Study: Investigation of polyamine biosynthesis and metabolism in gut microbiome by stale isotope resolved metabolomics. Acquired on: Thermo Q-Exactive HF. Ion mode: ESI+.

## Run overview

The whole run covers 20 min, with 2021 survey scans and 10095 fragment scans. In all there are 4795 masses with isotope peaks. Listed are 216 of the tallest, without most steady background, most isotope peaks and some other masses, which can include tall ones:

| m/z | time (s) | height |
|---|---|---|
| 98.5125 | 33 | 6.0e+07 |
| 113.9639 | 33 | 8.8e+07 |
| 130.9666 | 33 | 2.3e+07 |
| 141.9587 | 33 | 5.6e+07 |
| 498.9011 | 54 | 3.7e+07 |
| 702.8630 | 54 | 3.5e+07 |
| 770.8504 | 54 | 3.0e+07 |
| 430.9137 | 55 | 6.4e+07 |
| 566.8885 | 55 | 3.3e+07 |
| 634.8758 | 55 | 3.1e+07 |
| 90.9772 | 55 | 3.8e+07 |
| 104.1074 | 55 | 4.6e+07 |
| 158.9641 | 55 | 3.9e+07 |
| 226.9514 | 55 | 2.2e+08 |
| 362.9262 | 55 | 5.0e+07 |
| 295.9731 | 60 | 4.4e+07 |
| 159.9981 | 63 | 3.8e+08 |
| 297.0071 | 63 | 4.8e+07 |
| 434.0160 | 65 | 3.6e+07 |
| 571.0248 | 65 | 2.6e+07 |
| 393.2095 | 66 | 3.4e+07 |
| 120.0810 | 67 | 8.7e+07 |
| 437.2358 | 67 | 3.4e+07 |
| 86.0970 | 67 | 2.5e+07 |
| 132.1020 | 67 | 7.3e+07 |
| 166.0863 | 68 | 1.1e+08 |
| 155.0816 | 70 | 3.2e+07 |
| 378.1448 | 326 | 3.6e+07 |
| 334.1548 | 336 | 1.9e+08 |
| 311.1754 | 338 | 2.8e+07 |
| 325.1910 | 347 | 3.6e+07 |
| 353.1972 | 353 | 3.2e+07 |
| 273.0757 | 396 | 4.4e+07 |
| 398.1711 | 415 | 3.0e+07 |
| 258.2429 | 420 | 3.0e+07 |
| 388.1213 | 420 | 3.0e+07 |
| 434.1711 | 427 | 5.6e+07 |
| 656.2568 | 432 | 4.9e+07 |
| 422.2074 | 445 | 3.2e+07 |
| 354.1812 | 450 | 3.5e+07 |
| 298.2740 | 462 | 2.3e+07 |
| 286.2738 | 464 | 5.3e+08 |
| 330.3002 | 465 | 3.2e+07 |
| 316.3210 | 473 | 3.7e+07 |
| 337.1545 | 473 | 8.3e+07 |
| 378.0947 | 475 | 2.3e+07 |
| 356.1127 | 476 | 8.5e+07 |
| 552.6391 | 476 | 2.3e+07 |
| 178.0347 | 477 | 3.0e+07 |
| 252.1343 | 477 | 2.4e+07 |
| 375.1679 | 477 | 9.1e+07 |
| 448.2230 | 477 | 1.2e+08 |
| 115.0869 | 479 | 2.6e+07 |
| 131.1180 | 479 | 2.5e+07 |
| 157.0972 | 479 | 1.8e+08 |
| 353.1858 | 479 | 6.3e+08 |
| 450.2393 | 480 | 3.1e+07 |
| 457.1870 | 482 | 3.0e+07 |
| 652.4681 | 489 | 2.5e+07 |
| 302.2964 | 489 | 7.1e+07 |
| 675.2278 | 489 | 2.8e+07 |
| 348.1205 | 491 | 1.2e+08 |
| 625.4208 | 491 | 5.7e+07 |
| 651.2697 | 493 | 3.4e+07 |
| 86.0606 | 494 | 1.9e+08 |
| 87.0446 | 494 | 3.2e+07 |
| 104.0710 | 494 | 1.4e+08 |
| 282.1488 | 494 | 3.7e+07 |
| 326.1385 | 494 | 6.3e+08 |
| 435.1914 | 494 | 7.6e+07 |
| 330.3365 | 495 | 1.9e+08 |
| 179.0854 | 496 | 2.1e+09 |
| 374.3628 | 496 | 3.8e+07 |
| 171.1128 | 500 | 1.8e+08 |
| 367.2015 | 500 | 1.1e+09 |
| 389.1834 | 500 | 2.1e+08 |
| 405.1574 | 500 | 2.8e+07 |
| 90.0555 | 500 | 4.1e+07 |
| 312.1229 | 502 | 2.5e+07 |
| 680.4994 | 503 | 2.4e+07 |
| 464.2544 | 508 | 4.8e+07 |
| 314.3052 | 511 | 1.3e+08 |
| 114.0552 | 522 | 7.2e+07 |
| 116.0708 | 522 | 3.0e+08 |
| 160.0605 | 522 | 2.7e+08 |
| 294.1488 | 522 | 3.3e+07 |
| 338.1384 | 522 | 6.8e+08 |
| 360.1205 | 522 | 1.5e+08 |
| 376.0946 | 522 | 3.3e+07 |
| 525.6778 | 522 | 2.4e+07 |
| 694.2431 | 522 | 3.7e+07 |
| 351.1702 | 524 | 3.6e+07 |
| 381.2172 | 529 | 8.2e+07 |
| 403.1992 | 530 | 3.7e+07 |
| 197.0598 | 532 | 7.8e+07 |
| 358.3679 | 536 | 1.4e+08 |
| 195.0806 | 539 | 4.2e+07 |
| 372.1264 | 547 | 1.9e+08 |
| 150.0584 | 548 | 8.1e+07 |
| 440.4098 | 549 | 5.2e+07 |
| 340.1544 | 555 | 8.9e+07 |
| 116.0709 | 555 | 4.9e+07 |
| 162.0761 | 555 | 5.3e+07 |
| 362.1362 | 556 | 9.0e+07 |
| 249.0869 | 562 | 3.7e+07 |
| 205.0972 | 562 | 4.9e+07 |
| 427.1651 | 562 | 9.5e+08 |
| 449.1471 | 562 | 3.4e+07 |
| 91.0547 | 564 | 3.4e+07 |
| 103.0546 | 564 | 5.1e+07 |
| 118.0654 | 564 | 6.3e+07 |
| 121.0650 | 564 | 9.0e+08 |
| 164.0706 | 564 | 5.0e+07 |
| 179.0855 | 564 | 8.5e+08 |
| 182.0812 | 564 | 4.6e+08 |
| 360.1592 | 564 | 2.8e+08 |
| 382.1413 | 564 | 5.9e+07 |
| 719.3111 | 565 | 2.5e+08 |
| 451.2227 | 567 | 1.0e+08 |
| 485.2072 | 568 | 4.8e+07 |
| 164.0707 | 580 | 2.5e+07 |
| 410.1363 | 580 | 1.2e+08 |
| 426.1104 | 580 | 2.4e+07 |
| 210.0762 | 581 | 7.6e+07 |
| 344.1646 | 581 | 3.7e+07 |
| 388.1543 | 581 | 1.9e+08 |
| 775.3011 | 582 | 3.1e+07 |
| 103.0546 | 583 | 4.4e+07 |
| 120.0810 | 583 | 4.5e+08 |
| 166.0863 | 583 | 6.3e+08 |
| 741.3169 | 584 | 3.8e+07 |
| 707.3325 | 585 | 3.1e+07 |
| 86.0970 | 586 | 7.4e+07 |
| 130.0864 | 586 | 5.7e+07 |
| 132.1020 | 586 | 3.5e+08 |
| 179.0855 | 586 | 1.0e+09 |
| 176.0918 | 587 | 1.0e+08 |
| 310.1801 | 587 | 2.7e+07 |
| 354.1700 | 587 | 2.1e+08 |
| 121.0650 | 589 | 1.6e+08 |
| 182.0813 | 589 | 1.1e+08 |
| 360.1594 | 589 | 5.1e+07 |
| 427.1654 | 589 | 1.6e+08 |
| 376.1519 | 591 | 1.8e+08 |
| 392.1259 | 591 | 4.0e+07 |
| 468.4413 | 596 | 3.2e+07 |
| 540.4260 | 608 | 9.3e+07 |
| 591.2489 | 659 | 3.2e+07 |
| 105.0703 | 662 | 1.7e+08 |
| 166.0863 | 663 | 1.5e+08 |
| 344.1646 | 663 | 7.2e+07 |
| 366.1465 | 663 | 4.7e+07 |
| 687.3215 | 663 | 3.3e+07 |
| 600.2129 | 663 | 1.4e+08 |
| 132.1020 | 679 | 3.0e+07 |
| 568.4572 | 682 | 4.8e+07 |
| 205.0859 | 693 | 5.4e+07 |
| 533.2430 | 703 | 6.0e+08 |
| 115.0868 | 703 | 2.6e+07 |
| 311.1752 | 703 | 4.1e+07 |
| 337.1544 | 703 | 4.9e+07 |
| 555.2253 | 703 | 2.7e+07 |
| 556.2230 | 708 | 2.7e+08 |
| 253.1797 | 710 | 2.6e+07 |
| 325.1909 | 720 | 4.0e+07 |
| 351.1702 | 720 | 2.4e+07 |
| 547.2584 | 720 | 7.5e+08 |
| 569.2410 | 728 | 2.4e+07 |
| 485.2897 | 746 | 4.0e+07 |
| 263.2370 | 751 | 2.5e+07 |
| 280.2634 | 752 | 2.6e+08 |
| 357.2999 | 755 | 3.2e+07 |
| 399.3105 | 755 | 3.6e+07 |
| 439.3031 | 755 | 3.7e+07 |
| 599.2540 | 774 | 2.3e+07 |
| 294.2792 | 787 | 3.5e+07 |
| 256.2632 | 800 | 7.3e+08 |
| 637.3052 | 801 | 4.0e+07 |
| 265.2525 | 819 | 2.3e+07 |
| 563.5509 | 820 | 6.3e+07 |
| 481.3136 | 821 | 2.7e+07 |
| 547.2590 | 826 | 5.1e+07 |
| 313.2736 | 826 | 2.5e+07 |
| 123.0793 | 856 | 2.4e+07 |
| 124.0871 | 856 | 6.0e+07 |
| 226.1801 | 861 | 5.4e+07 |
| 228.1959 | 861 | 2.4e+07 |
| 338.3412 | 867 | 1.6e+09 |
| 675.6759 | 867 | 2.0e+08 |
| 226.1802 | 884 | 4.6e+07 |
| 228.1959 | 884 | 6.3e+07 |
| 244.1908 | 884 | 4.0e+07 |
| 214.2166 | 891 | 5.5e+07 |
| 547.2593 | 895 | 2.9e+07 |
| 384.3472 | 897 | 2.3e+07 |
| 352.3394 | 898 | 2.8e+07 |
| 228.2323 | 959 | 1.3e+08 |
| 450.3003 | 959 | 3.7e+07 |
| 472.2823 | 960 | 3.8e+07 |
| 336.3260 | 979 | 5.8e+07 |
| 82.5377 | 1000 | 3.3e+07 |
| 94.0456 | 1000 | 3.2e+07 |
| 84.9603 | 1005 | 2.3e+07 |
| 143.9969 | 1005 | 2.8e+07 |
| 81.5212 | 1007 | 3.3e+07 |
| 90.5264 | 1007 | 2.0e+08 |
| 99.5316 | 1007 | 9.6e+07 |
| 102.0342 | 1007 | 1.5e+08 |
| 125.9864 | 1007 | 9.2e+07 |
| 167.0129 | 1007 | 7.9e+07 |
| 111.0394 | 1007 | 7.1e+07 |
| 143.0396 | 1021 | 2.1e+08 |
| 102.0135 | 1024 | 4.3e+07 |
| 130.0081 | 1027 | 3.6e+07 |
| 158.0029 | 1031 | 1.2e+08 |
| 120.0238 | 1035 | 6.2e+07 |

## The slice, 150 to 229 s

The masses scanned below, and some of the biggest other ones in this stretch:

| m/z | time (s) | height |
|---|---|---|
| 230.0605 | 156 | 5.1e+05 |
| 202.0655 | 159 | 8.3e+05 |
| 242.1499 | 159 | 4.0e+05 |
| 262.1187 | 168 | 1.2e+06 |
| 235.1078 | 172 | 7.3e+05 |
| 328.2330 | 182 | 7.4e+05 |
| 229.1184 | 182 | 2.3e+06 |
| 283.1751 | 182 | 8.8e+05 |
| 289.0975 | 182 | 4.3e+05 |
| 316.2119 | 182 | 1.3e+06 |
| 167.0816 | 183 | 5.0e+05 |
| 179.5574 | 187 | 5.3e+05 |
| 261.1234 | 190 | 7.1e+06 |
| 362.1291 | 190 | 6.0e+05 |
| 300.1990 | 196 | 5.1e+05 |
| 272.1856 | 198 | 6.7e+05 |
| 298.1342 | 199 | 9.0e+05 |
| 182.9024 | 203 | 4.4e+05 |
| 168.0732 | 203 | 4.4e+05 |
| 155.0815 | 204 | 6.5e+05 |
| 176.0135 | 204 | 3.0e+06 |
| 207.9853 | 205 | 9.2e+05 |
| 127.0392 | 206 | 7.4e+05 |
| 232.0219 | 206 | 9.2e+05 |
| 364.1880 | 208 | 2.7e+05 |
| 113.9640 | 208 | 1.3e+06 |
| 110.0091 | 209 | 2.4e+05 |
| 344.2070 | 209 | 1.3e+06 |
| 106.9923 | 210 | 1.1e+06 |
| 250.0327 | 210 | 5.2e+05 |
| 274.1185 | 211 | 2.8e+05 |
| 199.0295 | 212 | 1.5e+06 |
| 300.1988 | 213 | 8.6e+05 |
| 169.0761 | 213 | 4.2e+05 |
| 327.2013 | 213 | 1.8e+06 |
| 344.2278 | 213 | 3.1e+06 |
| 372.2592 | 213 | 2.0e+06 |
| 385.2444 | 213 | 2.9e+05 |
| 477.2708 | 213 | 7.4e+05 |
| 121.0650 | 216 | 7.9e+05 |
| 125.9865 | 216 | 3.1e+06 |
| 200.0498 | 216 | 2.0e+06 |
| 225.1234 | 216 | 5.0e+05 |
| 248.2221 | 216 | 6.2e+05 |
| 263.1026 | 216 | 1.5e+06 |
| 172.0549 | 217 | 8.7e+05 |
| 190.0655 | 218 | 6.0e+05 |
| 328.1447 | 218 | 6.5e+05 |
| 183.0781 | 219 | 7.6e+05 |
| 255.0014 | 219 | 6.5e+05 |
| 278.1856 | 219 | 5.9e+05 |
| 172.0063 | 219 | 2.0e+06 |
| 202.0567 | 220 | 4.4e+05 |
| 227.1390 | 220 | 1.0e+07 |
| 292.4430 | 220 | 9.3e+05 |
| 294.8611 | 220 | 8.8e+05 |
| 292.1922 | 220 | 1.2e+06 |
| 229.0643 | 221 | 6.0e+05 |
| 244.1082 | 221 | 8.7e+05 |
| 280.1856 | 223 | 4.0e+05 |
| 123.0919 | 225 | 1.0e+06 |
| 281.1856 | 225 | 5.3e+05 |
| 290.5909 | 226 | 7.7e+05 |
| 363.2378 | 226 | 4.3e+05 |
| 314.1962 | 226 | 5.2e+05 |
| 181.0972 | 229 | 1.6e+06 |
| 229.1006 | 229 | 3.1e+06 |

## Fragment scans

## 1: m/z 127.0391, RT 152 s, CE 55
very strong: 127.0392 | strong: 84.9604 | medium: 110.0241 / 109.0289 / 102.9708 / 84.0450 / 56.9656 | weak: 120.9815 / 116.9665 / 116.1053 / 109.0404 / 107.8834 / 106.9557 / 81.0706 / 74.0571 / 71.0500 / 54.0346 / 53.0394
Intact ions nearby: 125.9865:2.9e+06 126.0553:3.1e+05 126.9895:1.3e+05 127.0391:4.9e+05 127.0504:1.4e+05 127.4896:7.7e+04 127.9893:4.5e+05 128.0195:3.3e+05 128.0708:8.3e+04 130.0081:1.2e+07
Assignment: Ion formula C6H7O3+; adduct and structure open. This scan alone may not settle the call. The spectrum may be mixed.

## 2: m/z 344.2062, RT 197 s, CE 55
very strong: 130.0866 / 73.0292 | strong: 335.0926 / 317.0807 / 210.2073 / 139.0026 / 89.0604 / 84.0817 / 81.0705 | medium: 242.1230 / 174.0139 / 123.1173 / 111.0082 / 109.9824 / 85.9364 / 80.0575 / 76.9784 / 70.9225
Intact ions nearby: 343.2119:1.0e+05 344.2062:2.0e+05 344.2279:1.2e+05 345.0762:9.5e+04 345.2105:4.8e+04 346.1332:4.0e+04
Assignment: Ion formula C17H30NO6+; adduct and structure open. This scan alone may not settle the call. (p = 0.95).
Peaks: 130.0866 C6H12NO2+; 123.1173 C9H15+; 111.0082 C5H3O3+; 89.0604 C4H9O2+; 84.0817 C5H10N+; 81.0705 C6H9+; 73.0292 C3H5O2+

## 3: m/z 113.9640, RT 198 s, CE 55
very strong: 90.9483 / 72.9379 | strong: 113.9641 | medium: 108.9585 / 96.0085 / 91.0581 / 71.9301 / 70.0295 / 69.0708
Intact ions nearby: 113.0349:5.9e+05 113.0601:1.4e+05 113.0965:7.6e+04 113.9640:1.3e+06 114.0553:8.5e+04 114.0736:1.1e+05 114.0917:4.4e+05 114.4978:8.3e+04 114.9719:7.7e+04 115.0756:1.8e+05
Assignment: Reads as iron adduct ion (FeC2H4NO+). (p = 0.97)

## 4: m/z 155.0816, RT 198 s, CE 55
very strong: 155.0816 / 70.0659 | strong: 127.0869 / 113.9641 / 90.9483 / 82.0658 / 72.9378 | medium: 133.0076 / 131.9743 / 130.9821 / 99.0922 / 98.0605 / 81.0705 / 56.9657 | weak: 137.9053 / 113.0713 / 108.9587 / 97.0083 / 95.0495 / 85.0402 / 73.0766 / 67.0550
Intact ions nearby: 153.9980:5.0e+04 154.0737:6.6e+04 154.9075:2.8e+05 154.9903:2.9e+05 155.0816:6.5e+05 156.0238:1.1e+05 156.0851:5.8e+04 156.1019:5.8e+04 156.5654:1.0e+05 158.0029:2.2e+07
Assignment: Likely Cyclo-prolylglycine, O=C1NCC(=O)N2CCCC12 or a close isomer (C7H10N2O2, [M+H]+). (p = 0.88) Likely class: Carboxylic acids and derivatives. The spectrum may be mixed.
Peaks: 155.0816 C7H11N2O2+ (precursor); 127.0869 C6H11N2O+ (loss of CO); 113.0713 C5H9N2O+ (loss of C2H2O); 99.0922 C5H11N2+ (loss of C2O2); 98.0605 C5H8NO+ (loss of C2H3NO); 95.0495 C6H7O+ (loss of CH4N2O); 85.0402 C3H5N2O+ (loss of C4H6O); 82.0658 C5H8N+ (loss of C2H3NO2); 81.0705 C6H9+ (loss of CH2N2O2); 73.0766 C3H9N2+ (loss of C4H2O2); 70.0659 C4H8N+ (loss of C3H3NO2); 67.0550 C5H7+ (loss of C2H4N2O2)

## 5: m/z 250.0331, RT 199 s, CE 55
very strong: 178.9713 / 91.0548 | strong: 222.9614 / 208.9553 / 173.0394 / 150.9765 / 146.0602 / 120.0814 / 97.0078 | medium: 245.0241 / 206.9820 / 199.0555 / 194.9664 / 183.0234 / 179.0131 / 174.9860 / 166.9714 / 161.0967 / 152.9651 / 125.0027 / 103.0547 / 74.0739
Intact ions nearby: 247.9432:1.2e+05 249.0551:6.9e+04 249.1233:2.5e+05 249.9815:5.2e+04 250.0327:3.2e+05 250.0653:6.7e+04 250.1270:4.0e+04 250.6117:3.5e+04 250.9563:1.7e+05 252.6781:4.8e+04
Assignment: Likely inorganic or metal-containing ion. (p = 0.80)

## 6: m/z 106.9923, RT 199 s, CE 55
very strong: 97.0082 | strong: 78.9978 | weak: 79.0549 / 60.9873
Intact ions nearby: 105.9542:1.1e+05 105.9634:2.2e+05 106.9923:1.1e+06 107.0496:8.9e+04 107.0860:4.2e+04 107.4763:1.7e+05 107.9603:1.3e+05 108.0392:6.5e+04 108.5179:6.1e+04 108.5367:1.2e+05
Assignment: Reads as aluminium adduct ion (AlCH4O4+). (p = 0.80)

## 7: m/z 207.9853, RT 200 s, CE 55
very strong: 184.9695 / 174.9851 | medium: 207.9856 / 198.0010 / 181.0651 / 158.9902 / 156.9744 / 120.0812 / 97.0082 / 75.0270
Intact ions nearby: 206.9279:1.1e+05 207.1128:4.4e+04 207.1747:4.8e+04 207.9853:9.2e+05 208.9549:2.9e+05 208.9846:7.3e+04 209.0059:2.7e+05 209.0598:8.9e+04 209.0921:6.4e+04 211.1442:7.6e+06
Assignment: Likely inorganic or metal-containing ion. (p = 0.80)

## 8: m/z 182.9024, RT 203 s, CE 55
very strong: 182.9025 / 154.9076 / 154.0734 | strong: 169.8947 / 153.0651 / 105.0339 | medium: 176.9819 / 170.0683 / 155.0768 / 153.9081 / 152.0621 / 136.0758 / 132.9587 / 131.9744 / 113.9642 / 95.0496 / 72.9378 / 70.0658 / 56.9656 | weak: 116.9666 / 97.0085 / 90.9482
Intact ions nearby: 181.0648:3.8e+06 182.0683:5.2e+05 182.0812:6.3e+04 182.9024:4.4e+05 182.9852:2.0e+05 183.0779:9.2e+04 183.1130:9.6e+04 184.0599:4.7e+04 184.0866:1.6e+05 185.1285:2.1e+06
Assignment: Likely inorganic or metal-containing ion. (p = 0.80)

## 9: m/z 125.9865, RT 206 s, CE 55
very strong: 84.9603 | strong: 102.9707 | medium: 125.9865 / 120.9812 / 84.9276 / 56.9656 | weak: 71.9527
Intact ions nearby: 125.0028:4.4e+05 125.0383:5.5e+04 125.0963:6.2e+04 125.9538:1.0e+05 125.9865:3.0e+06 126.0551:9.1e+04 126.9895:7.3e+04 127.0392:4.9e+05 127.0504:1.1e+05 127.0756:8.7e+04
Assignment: Reads as calcium adduct ion (CaC3H4NO2+). (p = 0.65)

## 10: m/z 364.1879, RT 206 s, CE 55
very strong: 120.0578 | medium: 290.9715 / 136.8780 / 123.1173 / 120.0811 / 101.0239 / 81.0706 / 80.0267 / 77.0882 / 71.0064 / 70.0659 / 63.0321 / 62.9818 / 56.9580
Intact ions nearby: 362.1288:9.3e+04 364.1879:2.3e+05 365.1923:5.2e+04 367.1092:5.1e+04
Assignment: Ion formula probably C17H31ClNO5+. (p = 0.69).
Peaks: 123.1173 C9H15+; 120.0811 C8H10N+; 120.0578 C5H11ClN+; 101.0239 C4H5O3+; 81.0706 C6H9+; 80.0267 C2H7ClN+; 70.0659 C4H8N+
Possible structures for C17H30ClNO5 [M+H]+ (probability): 0.20 CC1(C)CC(OC(=O)CCC(=O)OCCO)CC(C)(C)N1CCCl (in silico); 0.80 something else

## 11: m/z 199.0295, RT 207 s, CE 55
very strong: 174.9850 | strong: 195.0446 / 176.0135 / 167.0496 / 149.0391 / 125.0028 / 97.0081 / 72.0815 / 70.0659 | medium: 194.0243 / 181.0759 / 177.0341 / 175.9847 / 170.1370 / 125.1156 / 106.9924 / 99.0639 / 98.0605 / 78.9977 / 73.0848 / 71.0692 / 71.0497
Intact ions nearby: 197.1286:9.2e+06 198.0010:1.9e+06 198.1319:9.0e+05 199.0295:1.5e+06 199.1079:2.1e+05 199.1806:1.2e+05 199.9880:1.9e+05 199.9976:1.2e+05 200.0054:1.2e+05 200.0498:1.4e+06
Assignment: Low-mass fragments fit 71.0497 C4H7O+.

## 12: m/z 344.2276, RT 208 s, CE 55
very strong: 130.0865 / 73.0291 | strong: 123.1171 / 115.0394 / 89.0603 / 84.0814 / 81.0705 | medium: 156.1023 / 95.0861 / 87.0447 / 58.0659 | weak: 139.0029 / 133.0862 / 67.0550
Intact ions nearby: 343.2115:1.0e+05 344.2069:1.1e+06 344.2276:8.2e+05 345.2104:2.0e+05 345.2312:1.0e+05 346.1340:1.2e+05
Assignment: Ion formula C14H34NO8+; adduct and structure open. (p = 0.95) Likely class: Organooxygen compounds. This scan alone may not settle the call. The spectrum may be mixed.
Peaks: 156.1023 C8H14NO2+; 123.1171 C9H15+; 115.0394 C5H7O3+; 95.0861 C7H11+; 89.0603 C4H9O2+; 87.0447 C4H7O2+; 81.0705 C6H9+; 73.0291 C3H5O2+

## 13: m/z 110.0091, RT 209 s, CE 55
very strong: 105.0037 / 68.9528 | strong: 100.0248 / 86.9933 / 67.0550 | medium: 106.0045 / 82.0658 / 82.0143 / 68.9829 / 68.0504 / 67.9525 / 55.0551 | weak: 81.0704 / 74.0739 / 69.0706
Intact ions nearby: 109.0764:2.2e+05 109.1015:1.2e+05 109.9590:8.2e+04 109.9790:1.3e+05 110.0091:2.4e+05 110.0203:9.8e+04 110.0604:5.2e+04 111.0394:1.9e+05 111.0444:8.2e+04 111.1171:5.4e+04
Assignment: No confident match or formula. The spectrum may be mixed.

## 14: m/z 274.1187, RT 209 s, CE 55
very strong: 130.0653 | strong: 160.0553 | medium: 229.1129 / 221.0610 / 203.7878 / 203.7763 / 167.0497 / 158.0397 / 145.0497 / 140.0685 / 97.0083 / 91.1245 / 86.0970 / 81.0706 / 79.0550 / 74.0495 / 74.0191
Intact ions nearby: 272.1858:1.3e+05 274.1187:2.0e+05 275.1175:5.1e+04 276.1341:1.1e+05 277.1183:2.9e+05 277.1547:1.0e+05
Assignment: Ion formula probably C14H16N3O3+. This scan alone may not settle the call. (p = 0.76).
Peaks: 167.0497 C12H7O+ (loss of C2H9N3O2); 130.0653 C9H8N+ (loss of C5H8N2O3); 81.0706 C6H9+ (loss of C8H7N3O3); 79.0550 C6H7+ (loss of C8H9N3O3)

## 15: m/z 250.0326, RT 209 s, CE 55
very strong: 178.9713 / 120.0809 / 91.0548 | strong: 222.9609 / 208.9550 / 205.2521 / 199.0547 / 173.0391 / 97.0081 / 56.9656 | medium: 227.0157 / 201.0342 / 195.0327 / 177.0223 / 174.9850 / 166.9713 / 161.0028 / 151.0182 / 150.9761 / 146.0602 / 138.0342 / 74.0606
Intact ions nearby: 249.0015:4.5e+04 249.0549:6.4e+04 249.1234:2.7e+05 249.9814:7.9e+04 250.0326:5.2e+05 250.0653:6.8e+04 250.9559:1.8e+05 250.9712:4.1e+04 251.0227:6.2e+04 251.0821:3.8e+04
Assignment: Likely inorganic or metal-containing ion. This scan alone may not settle the call. (p = 0.78)

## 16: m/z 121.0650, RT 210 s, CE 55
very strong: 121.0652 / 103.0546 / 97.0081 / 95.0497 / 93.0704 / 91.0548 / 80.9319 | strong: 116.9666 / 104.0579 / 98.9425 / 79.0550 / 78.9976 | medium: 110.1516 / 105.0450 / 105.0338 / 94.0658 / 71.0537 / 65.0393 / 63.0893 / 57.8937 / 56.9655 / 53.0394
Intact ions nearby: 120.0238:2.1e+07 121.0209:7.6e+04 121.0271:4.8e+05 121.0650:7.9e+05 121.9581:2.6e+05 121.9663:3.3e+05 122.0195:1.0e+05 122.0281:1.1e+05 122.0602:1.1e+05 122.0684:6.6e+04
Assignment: Ion formula C8H9O+; adduct and structure open.

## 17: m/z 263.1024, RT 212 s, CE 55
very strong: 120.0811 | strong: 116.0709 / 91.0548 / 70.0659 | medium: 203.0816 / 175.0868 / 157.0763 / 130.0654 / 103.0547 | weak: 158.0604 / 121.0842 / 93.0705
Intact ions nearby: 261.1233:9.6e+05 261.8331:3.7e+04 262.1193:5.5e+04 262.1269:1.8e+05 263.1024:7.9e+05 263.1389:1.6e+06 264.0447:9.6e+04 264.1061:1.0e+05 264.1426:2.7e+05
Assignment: Ion formula C13H15N2O4+; adduct and structure open. (p = 0.92).
Peaks: 203.0816 C11H11N2O2+ (loss of C2H4O2); 175.0868 C10H11N2O+ (loss of C3H4O3); 157.0763 C10H9N2+ (loss of C3H6O4); 130.0654 C9H8N+ (loss of C4H7NO4); 120.0811 C8H10N+ (loss of C5H5NO4); 116.0709 C5H10NO2+ (loss of C8H5NO2); 103.0547 C8H7+ (loss of C5H8N2O4); 91.0548 C7H7+ (loss of C6H8N2O4); 70.0659 C4H8N+ (loss of C9H7NO4)
Possible structures for C13H14N2O4 [M+H]+ (probability): 0.16 CC(=O)N1C(C(=O)O)CC2(O)c3ccccc3NC12; 0.84 something else

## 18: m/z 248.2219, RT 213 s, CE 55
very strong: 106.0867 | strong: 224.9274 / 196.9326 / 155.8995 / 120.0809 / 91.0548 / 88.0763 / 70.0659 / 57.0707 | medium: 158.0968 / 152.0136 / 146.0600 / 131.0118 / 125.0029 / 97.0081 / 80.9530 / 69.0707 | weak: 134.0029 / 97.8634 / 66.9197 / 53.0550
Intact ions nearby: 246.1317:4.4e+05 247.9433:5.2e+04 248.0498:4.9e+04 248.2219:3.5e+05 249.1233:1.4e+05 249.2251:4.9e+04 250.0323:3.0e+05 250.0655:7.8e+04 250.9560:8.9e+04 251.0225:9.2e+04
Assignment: Ion formula C13H30NO3+; adduct and structure open. (p = 0.99).
Peaks: 91.0548 C7H7+; 69.0707 C5H9+; 57.0707 C4H9+ (loss of C9H21NO3)

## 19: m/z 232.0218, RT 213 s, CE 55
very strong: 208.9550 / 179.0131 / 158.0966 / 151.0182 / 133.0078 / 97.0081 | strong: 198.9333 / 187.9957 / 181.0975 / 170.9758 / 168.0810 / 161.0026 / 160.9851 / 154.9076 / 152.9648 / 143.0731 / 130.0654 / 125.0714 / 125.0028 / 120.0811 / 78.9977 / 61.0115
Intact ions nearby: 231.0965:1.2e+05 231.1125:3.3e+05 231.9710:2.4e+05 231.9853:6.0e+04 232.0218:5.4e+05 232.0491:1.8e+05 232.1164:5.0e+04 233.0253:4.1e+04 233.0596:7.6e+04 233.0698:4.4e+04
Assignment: Unassigned.

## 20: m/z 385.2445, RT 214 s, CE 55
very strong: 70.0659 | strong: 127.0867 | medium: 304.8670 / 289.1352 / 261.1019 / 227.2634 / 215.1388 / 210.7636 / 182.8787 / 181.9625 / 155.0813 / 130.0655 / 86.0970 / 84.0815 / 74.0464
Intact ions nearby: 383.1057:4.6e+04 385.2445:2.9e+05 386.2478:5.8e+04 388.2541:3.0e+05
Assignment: C18H33N4O5+; most likely C18H32N4O5 as [M+H]+. No structure assigned. This spectrum alone may not be enough to confirm it. (p = 0.70).
Peaks: 155.0813 C7H11N2O2+; 130.0655 C9H8N+; 127.0867 C6H11N2O+; 86.0970 C5H12N+; 84.0815 C5H10N+; 70.0659 C4H8N+

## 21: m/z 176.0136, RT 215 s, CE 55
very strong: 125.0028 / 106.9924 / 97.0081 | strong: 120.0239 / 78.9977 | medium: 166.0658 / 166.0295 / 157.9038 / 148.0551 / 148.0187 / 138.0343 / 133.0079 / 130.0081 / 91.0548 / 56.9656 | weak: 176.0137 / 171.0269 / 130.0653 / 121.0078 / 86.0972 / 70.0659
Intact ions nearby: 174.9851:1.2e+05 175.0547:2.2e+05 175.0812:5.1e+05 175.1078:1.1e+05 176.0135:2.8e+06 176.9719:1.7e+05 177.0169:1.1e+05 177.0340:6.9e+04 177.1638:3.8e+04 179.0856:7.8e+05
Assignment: Losses from the precursor: CO to 148.0187.

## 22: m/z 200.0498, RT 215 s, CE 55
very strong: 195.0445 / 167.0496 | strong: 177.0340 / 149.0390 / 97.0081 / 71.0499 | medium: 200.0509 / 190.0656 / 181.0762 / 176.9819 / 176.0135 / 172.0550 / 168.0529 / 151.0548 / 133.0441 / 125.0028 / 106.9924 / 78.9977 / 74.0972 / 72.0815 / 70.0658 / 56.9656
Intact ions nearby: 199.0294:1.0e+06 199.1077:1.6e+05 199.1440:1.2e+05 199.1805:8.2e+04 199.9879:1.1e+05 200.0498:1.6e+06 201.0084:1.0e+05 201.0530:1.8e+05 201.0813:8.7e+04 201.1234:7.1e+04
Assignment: Low-mass fragments fit 72.0815 C4H10N+, 71.0499 C4H7O+, 70.0658 C4H8N+.

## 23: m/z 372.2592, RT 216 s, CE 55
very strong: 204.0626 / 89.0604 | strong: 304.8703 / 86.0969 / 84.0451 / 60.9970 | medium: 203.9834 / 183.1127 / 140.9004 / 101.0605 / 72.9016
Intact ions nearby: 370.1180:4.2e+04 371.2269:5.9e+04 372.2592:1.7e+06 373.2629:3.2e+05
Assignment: Low-mass fragments fit 101.0605 C5H9O2+, 89.0604 C4H9O2+, 86.0969 C5H12N+, 84.0451 C4H6NO+. Often a marker: 89.0604 (polyethylene glycol unit), 86.0969 (leucine or isoleucine immonium), 84.0451 (glutamate or glutamine fragment); isomers are possible.

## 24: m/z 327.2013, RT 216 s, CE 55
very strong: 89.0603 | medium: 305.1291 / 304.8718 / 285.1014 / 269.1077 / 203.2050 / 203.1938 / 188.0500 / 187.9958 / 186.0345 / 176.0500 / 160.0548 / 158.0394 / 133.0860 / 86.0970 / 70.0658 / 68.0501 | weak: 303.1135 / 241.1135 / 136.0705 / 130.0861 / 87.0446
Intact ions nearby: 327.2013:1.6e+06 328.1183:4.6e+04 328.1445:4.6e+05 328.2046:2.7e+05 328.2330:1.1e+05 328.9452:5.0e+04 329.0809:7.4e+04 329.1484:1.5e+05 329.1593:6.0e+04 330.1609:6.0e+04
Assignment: Low-mass fragments fit 89.0603 C4H9O2+, 70.0658 C4H8N+. Often a marker: 89.0603 (polyethylene glycol unit); isomers are possible.

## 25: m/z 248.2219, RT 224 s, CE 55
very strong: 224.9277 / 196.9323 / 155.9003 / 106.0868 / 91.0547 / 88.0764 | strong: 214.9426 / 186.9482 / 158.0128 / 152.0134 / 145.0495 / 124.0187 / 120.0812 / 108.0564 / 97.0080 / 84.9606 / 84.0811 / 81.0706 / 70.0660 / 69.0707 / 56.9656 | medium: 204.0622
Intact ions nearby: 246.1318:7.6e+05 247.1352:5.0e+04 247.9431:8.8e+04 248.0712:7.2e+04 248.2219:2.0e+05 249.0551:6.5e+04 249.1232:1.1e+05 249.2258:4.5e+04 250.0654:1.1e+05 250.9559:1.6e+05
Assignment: Ion formula C13H30NO3+; adduct and structure open. Some main peaks are unassigned, so the spectrum may be mixed.

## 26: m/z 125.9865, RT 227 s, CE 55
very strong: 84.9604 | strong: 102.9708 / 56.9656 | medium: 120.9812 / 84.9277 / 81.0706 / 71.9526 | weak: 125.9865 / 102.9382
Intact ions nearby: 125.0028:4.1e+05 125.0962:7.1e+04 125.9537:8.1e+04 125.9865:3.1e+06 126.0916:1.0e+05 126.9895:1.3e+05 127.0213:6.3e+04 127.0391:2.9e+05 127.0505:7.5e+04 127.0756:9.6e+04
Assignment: Reads as calcium adduct ion (CaC3H4NO2+). (p = 0.65)

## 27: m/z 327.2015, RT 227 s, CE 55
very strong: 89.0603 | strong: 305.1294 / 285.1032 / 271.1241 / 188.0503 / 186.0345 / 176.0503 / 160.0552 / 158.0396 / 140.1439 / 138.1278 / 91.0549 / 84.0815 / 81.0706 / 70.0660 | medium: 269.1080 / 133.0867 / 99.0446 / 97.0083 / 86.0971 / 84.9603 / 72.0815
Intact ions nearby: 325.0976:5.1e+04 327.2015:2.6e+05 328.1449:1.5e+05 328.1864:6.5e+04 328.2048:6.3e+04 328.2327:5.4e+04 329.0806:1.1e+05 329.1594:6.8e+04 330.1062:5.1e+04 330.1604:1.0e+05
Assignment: Low-mass fragments fit 140.1439 C9H18N+, 133.0867 C6H13O3+, 99.0446 C5H7O2+, 91.0549 C7H7+, 89.0603 C4H9O2+, 86.0971 C5H12N+, 84.0815 C5H10N+, 81.0706 C6H9+, 72.0815 C4H10N+. Often a marker: 91.0549 (benzyl or tropylium), 89.0603 (polyethylene glycol unit), 84.0815 (lysine or pipecolate immonium); isomers are possible.

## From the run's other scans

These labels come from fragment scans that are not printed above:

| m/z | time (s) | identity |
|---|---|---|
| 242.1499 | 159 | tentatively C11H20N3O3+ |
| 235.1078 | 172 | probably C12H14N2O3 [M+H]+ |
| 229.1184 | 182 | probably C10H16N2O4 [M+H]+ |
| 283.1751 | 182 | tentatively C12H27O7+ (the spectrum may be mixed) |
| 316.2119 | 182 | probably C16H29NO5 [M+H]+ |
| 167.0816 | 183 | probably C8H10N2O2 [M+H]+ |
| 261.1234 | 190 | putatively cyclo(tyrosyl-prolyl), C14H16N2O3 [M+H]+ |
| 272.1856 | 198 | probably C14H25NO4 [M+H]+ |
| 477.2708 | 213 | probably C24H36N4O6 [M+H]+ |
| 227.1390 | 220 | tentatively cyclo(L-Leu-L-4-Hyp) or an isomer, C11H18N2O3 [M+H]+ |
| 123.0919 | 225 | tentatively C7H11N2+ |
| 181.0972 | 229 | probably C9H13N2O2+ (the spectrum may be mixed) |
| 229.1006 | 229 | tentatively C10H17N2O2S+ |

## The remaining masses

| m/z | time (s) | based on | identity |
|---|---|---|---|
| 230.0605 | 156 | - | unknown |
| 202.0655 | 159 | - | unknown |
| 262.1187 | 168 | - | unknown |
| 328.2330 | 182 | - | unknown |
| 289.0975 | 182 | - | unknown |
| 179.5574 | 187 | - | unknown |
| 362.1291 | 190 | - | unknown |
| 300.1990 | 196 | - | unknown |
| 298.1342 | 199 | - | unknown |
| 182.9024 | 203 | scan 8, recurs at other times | probably an inorganic or metal-containing ion (perhaps background, or a peak's tail) |
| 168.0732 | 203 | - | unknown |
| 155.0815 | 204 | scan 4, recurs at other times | likely Cyclo-prolylglycine or an isomer, C7H10N2O2 [M+H]+ (the spectrum may be mixed) (perhaps background, or a peak's tail) |
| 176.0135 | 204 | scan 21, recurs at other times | unknown (perhaps background, or a peak's tail) |
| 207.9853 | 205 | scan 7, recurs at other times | probably an inorganic or metal-containing ion (perhaps background, or a peak's tail) |
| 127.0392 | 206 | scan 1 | probably C6H7O3+ (the spectrum may be mixed) |
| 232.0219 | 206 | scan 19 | unknown |
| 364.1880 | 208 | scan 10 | tentatively C17H31ClNO5+ |
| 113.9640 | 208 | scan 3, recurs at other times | probably an iron adduct ion (perhaps background, or a peak's tail) |
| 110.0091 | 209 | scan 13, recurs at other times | unknown (perhaps background, or a peak's tail) |
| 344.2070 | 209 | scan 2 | probably C17H30NO6+ |
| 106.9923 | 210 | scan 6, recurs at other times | probably an aluminium adduct ion (perhaps background, or a peak's tail) |
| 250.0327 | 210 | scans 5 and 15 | probably an inorganic or metal-containing ion |
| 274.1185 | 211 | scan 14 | tentatively C14H16N3O3+ |
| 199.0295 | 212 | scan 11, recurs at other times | unknown (perhaps background, or a peak's tail) |
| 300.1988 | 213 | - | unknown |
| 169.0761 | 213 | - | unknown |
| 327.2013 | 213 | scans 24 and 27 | unknown |
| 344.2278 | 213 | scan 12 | probably C14H34NO8+ (the spectrum may be mixed) |
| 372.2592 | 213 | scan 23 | unknown |
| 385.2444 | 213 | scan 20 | probably C18H32N4O5 [M+H]+ |
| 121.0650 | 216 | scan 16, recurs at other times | probably C8H9O+ (perhaps background, or a peak's tail) |
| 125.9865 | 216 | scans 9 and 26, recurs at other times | probably a calcium adduct ion (perhaps background, or a peak's tail) |
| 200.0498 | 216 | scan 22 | unknown |
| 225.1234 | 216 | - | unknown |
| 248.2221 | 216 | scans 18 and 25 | C13H30NO3+ |
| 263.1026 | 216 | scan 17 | C13H15N2O4+ |
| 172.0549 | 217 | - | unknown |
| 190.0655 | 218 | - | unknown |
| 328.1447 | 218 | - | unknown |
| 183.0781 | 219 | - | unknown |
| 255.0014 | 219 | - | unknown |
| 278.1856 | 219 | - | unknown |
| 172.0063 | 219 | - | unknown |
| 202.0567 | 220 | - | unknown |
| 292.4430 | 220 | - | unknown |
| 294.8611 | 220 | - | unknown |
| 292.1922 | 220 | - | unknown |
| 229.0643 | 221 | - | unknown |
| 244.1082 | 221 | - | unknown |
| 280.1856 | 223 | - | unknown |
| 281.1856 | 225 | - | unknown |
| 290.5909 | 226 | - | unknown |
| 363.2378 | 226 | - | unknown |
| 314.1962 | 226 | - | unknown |